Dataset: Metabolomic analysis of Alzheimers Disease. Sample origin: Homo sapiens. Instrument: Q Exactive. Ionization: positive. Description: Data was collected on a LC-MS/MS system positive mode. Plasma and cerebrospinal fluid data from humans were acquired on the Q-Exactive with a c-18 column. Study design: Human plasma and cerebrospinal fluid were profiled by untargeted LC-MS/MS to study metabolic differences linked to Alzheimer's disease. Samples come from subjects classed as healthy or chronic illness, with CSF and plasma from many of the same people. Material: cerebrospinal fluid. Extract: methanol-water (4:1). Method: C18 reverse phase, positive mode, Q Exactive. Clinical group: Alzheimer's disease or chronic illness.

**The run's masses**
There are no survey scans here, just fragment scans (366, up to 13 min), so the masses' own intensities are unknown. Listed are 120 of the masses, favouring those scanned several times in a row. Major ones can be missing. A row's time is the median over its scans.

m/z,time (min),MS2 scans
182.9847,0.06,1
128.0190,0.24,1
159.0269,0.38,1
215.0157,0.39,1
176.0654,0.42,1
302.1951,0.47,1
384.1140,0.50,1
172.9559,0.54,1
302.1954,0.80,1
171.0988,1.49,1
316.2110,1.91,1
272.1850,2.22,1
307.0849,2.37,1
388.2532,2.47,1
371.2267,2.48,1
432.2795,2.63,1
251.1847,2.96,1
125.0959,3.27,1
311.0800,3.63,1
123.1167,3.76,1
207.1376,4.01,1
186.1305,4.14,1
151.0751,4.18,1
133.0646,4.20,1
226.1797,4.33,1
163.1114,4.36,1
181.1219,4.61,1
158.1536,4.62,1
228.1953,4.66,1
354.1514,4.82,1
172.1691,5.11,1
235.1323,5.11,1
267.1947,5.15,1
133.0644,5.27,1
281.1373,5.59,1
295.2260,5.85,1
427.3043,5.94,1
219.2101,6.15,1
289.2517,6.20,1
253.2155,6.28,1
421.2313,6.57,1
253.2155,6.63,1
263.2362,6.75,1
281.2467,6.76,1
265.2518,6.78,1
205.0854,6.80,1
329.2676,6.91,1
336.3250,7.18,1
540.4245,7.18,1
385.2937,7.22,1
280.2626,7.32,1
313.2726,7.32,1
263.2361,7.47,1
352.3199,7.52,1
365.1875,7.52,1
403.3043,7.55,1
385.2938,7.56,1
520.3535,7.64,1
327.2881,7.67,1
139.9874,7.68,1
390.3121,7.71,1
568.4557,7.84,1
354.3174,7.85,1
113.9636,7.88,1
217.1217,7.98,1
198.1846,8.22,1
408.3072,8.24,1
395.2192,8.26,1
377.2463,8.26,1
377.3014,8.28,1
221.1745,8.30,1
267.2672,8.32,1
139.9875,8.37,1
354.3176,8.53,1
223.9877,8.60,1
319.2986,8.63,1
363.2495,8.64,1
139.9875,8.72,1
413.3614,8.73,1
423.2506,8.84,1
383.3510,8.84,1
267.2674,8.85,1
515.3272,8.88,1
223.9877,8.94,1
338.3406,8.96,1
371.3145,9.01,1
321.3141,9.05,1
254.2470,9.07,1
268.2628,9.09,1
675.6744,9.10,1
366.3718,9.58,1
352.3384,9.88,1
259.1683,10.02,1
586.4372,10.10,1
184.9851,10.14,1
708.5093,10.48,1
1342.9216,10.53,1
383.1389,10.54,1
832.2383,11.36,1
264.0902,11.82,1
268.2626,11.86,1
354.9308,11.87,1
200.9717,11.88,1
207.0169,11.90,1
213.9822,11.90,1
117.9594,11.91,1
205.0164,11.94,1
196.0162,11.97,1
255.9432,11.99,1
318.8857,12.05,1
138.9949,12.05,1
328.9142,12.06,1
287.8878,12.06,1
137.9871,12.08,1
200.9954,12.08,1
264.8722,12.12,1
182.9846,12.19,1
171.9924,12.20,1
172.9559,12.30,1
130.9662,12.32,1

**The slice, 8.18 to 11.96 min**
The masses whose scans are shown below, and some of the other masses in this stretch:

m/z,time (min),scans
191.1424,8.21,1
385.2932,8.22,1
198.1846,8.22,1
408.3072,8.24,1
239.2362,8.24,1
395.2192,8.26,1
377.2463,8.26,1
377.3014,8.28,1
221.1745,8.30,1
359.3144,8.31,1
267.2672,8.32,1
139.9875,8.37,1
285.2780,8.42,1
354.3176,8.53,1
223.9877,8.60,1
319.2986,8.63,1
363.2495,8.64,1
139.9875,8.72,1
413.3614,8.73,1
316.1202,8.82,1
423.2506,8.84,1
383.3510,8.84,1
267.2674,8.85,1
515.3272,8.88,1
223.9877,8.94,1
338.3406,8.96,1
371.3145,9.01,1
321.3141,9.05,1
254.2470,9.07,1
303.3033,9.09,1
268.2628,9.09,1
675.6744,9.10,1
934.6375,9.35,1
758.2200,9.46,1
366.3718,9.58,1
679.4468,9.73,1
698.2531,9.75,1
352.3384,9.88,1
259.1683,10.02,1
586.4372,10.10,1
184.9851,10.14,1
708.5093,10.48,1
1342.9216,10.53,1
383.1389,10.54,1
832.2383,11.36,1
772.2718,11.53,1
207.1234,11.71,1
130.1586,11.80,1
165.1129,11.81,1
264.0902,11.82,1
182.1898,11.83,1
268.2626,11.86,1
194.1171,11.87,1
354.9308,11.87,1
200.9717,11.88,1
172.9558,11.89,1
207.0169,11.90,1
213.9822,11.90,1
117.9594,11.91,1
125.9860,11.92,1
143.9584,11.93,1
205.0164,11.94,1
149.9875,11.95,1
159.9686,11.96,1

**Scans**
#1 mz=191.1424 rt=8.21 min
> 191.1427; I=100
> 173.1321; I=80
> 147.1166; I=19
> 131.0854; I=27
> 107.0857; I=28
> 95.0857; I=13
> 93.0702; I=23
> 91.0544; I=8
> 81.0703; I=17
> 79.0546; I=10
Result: Composition C13H19O+; not identified further.
Peak assignments:
  79.0546 C6H7+
  81.0703 C6H9+
  91.0544 C7H7+
  93.0702 C7H9+ (loss of C6H10O)
  95.0857 C7H11+ (loss of C6H8O)
  107.0857 C8H11+ (loss of C5H8O)
  131.0854 C10H11+ (loss of C3H8O)
  147.1166 C11H15+ (loss of C2H4O)
  173.1321 C13H17+ (loss of H2O)
  191.1427 precursor

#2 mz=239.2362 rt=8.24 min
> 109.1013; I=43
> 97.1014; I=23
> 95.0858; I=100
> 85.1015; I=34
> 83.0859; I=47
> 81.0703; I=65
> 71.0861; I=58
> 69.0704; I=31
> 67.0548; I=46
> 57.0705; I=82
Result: Composition C16H31O+; not identified further.
Peak assignments:
  57.0705 C4H9+
  67.0548 C5H7+
  69.0704 C5H9+
  71.0861 C5H11+
  81.0703 C6H9+
  83.0859 C6H11+
  85.1015 C6H13+
  95.0858 C7H11+
  97.1014 C7H13+
  109.1013 C8H13+

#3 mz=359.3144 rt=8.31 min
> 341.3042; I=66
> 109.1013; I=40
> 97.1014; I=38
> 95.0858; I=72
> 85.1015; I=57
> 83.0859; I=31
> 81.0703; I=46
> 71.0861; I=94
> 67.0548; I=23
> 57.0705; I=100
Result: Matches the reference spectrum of MG 18:0: C21H42O4, ion [M+H]+. Compound class: monoacylglycerol.
Peak assignments:
  57.0705 C4H9+
  67.0548 C5H7+
  71.0861 C5H11+
  81.0703 C6H9+
  83.0859 C6H11+
  85.1015 C6H13+
  95.0858 C7H11+
  97.1014 C7H13+
  109.1013 C8H13+

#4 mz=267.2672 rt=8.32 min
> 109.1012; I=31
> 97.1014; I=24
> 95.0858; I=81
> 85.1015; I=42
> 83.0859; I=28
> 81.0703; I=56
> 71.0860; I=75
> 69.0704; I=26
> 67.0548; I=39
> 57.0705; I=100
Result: Composition C18H35O+; not identified further. Class: Fatty Acyls.
Peak assignments:
  57.0705 C4H9+
  67.0548 C5H7+
  69.0704 C5H9+
  71.0860 C5H11+
  81.0703 C6H9+
  83.0859 C6H11+
  85.1015 C6H13+
  95.0858 C7H11+
  97.1014 C7H13+
  109.1012 C8H13+

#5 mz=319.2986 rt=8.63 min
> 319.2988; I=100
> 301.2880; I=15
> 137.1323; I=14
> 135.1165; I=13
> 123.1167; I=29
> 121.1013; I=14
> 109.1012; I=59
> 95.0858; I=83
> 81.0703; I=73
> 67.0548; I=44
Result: Composition C22H39O+; not identified further. Class: Fatty Acyls.
Peak assignments:
  67.0548 C5H7+
  81.0703 C6H9+
  95.0858 C7H11+
  109.1012 C8H13+
  121.1013 C9H13+
  123.1167 C9H15+
  135.1165 C10H15+
  137.1323 C10H17+
  319.2988 precursor

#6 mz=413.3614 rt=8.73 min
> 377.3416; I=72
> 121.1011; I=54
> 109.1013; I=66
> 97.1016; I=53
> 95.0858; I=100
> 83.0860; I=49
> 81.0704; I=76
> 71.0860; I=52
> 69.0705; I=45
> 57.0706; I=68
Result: Ion C25H49O4+, likely [M+H]+ of C25H48O4; structure open. Class: Fatty Acyls.
Candidates for C25H48O4 [M+H]+, with the chance of each:
  Pentacosanedioic acid, O=C(O)CCCCCCCCCCCCCCCCCCCCCCCC(=O)O (0.44)
  2,2,4-tri(propan-2-yl)hexadecanedioic acid, CC(C)C(CCCCCCCCCCCC(=O)O)CC(C(=O)O)(C(C)C)C(C)C (0.03)
  none of these (0.53)
Peak assignments:
  57.0706 C4H9+
  69.0705 C5H9+
  71.0860 C5H11+
  81.0704 C6H9+
  83.0860 C6H11+
  95.0858 C7H11+
  97.1016 C7H13+
  109.1013 C8H13+
  121.1011 C9H13+
  377.3416 C25H45O2+ (loss of 2 H2O)

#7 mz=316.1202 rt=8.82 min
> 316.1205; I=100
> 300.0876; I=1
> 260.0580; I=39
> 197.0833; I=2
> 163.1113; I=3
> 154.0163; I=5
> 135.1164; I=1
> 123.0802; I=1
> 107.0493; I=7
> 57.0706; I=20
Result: [M+H]+ of Bumetrizole (C17H18ClN3O); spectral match. n1(-c2cc(C)cc(C(C)(C)C)c2O)nc2ccc(Cl)cc2n1. Class: Organoheterocyclic compounds > Azoles.
Peak assignments:
  57.0706 C4H9+ (*C(C)(C)C)
  107.0493 C7H7O+
  123.0802 C8H11O+
  135.1164 C10H15+
  154.0163 C6H5ClN3+ (*n1nc2ccc(Cl)cc2n1)
  163.1113 C11H15O+ (*c1cc(C)cc(C(C)(C)C)c1O)
  197.0833 C10H14ClN2+
  260.0580 C13H11ClN3O+ (*c1cc(C)cc(-n2nc3ccc(Cl)cc3n2)c1O)
  316.1205 precursor

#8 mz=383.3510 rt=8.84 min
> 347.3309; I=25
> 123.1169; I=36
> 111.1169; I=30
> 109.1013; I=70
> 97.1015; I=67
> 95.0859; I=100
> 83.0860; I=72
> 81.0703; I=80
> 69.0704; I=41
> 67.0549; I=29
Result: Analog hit: FA 22:1 | [M+H]+ | delta +44.0262 | +C2H4O. (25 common, 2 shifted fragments) That gives C24H46O3 ([M+H]+).
Peak assignments:
  67.0549 C5H7+
  69.0704 C5H9+
  81.0703 C6H9+
  83.0860 C6H11+
  95.0859 C7H11+
  97.1015 C7H13+
  109.1013 C8H13+
  111.1169 C8H15+
  123.1169 C9H15+
  347.3309 C24H43O+ (loss of 2 H2O)

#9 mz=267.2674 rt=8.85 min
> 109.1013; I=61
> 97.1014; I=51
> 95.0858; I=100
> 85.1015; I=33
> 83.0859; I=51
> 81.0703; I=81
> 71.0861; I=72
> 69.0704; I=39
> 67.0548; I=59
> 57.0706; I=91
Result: Composition C18H35O+; not identified further.
Peak assignments:
  57.0706 C4H9+
  67.0548 C5H7+
  69.0704 C5H9+
  71.0861 C5H11+
  81.0703 C6H9+
  83.0859 C6H11+
  85.1015 C6H13+
  95.0858 C7H11+
  97.1014 C7H13+
  109.1013 C8H13+

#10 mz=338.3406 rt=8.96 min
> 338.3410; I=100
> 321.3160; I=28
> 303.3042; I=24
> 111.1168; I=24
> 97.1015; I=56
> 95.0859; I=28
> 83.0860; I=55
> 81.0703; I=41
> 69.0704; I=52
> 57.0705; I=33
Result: FA 22:1 amide, C22H43NO, [M+H]+ (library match). Double-bond position and branching are not determined. Compound class: fatty acid amide.
Peak assignments:
  57.0705 C4H9+
  69.0704 C5H9+
  81.0703 C6H9+
  83.0860 C6H11+
  95.0859 C7H11+
  97.1015 C7H13+
  111.1168 C8H15+
  303.3042 C22H39+ (loss of H2O + NH3)
  321.3160 C22H41O+ (loss of NH3)
  338.3410 precursor

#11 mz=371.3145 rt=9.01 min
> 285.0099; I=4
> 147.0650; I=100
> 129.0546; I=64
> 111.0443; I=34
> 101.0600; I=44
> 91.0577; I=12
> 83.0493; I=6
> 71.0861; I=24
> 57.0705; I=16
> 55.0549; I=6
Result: Putatively Di(2-ethylhexyl) adipate (C22H42O4, [M+H]+): CCCCC(CC)COC(=O)CCCCC(=O)OCC(CC)CCCC. Class: Lipids and lipid-like molecules > Fatty Acyls.
Peak assignments:
  55.0549 C4H7+
  57.0705 C4H9+ (*CCCC)
  71.0861 C5H11+
  101.0600 C5H9O2+
  111.0443 C6H7O2+
  129.0546 C6H9O3+
  147.0650 C6H11O4+

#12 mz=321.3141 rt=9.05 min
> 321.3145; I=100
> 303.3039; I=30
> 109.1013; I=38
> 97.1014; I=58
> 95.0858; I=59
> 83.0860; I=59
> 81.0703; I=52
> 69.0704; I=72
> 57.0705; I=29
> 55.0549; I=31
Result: Composition C22H41O+; not identified further. Class: Fatty Acyls. Possibly formed in the source.
Peak assignments:
  55.0549 C4H7+
  57.0705 C4H9+
  69.0704 C5H9+
  81.0703 C6H9+
  83.0860 C6H11+
  95.0858 C7H11+
  97.1014 C7H13+
  109.1013 C8H13+
  321.3145 precursor

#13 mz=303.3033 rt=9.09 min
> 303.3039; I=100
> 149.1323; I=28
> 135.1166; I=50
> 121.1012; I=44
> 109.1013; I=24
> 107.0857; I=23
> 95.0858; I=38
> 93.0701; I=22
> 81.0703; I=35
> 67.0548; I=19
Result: Composition C22H39+; not identified further.
Candidates for C22H40O [M+H-H2O]+, with the chance of each:
  2-ethyl-3-[(2Z,5Z)-octadeca-2,5-dienyl]oxirane, CCCCCCCCCCCCC=CCC=CCC1OC1CC (0.05)
  CCC=CCC=CCC=CC(O)CCCCCCCCCCC (in silico) (0.03)
  2-dodecyl-3-[(2Z,5Z)-octa-2,5-dienyl]oxirane, CCC=CCC=CCC1OC1CCCCCCCCCCCC (0.03)
  none of these (0.89)
Peak assignments:
  67.0548 C5H7+
  81.0703 C6H9+
  93.0701 C7H9+
  95.0858 C7H11+
  107.0857 C8H11+
  109.1013 C8H13+
  121.1012 C9H13+
  135.1166 C10H15+
  149.1323 C11H17+
  303.3039 precursor

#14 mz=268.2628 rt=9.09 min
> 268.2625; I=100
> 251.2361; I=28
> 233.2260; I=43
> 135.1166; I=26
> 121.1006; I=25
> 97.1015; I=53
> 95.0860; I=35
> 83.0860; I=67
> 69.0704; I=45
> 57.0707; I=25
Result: Composition C17H34NO+; not identified further. Class: Fatty Acyls.
Peak assignments:
  57.0707 C4H9+
  69.0704 C5H9+
  83.0860 C6H11+
  95.0860 C7H11+
  97.1015 C7H13+
  121.1006 C9H13+
  135.1166 C10H15+
  233.2260 C17H29+ (loss of H2O + NH3)
  268.2625 precursor

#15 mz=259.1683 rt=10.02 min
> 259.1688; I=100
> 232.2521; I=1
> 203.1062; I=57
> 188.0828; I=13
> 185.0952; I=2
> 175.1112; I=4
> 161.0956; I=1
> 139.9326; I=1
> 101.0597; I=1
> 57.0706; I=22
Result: Composition C17H23O2+; not identified further.
Peak assignments:
  57.0706 C4H9+
  175.1112 C12H15O+ (loss of C5H8O)
  188.0828 C12H12O2+•
  203.1062 C13H15O2+ (loss of C4H8)
  259.1688 precursor

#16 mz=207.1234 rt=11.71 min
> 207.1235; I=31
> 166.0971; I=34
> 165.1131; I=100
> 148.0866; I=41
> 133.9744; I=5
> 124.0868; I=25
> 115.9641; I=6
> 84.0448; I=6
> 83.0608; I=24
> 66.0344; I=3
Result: Composition C10H15N4O+; not identified further.
Peak assignments:
  83.0608 C4H7N2+
  84.0448 C4H6NO+
  124.0868 C6H10N3+ (loss of C4H5NO)
  148.0866 C8H10N3+ (loss of C2H5NO)
  165.1131 C8H13N4+ (loss of C2H2O)
  166.0971 C8H12N3O+ (loss of C2H3N)
  207.1235 precursor

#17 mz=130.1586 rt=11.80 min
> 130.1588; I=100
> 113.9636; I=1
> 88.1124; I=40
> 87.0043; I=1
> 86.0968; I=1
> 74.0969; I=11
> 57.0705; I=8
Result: Composition C8H20N+; not identified further.
Peak assignments:
  57.0705 C4H9+ (loss of C4H11N)
  74.0969 C4H12N+ (loss of C4H8)
  88.1124 C5H14N+ (loss of C3H6)
  130.1588 precursor

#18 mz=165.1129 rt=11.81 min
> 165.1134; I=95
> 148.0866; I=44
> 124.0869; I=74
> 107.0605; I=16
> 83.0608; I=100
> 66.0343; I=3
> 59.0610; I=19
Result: Composition C8H13N4+; not identified further.
Peak assignments:
  59.0610 C2H7N2+
  83.0608 C4H7N2+ (loss of C4H6N2)
  107.0605 C6H7N2+ (loss of C2H6N2)
  124.0869 C6H10N3+ (loss of C2H3N)
  148.0866 C8H10N3+ (loss of NH3)
  165.1134 precursor

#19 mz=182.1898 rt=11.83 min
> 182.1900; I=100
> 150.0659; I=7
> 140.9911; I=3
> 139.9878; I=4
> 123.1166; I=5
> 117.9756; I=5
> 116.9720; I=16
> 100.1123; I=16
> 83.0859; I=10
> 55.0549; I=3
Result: Composition C12H24N+; not identified further. Class: Organonitrogen compounds.
Peak assignments:
  55.0549 C4H7+
  83.0859 C6H11+ (loss of C6H13N)
  100.1123 C6H14N+ (loss of C6H10)
  123.1166 C9H15+ (loss of C3H9N)
  182.1900 precursor

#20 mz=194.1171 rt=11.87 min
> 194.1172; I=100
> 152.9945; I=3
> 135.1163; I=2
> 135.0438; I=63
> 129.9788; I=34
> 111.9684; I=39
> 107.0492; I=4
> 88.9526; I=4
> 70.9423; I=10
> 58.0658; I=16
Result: Composition C11H16NO2+; not identified further. This scan alone may not settle the call.

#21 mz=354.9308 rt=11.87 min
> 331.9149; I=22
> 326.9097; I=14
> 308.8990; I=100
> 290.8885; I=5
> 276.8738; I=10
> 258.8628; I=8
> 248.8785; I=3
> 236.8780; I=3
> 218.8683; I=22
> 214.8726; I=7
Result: Reads as inorganic or metal-containing ion.

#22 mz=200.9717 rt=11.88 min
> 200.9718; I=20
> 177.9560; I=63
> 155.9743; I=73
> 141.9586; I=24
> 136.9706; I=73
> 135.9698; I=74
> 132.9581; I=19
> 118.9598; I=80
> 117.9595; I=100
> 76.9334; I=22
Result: Reads as inorganic or metal-containing ion.

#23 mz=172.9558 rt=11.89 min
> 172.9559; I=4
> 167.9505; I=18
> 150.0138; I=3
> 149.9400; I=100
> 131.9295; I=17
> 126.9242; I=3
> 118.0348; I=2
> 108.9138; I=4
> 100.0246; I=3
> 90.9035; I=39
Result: Reads as inorganic or metal-containing ion.

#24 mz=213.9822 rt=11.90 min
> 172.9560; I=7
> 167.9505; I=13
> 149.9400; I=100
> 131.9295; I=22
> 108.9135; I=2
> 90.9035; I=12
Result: Reads as inorganic or metal-containing ion.

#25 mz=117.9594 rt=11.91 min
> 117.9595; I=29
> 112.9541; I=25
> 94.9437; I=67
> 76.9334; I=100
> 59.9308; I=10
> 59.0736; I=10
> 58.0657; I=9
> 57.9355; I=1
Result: Reads as inorganic or metal-containing ion.

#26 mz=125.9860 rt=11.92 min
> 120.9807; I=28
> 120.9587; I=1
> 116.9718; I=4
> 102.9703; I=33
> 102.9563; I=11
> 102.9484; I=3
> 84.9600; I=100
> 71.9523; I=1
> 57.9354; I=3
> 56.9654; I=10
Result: Reads as inorganic or metal-containing ion.

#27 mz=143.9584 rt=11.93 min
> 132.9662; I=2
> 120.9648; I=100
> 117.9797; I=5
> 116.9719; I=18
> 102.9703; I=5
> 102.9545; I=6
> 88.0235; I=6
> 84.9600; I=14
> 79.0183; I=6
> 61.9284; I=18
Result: Reads as inorganic or metal-containing ion.

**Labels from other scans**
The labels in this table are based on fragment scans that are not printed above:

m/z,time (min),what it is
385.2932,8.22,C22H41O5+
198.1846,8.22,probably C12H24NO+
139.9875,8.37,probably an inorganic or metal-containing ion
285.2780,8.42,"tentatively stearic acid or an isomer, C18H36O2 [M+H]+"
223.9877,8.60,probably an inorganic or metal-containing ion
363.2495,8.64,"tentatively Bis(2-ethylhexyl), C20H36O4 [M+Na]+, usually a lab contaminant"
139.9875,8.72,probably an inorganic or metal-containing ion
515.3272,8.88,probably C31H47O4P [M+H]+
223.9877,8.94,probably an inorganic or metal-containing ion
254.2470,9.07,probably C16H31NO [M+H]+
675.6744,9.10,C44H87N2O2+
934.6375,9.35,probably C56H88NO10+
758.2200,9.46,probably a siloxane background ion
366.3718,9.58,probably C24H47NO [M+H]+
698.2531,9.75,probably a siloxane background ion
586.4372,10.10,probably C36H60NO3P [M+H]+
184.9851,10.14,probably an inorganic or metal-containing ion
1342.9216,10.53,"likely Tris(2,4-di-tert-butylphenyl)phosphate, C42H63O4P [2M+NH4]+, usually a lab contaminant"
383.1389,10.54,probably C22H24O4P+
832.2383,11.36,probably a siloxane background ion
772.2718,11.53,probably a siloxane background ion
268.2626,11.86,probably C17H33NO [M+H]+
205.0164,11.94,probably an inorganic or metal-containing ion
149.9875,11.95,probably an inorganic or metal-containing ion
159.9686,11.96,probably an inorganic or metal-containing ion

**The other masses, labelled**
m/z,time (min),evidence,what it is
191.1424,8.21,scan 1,C13H19O+
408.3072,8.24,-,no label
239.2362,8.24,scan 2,C16H31O+
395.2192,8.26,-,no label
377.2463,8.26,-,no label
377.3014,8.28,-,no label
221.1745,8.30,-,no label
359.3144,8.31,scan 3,"putatively MG 18:0, C21H42O4 [M+H]+"
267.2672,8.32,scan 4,C18H35O+
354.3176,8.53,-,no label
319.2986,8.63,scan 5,C22H39O+
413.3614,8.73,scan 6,probably C25H48O4 [M+H]+
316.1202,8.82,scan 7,"putatively Bumetrizole, C17H18ClN3O [M+H]+, usually a lab contaminant"
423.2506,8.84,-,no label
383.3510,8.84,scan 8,probably C24H46O3 [M+H]+
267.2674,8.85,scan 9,C18H35O+
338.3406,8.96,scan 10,"putatively FA 22:1 amide, C22H43NO [M+H]+, usually a lab contaminant"
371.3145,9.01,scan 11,"putatively Di(2-ethylhexyl) adipate, C22H42O4 [M+H]+, usually a lab contaminant"
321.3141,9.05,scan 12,C22H41O+
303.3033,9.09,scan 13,C22H39+
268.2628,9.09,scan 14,C17H34NO+
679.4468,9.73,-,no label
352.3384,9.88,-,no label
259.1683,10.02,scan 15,C17H23O2+
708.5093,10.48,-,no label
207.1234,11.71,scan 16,C10H15N4O+
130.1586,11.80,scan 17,C8H20N+
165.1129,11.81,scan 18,C8H13N4+
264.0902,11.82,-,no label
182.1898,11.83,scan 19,C12H24N+
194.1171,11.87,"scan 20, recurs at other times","probably C11H16NO2+ (perhaps background, or a peak's tail)"
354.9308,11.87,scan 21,probably an inorganic or metal-containing ion
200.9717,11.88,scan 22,probably an inorganic or metal-containing ion
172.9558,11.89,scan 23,probably an inorganic or metal-containing ion
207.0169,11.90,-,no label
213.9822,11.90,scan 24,probably an inorganic or metal-containing ion
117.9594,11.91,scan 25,probably an inorganic or metal-containing ion
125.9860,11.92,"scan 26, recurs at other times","probably an inorganic or metal-containing ion (perhaps background, or a peak's tail)"
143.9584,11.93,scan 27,probably an inorganic or metal-containing ion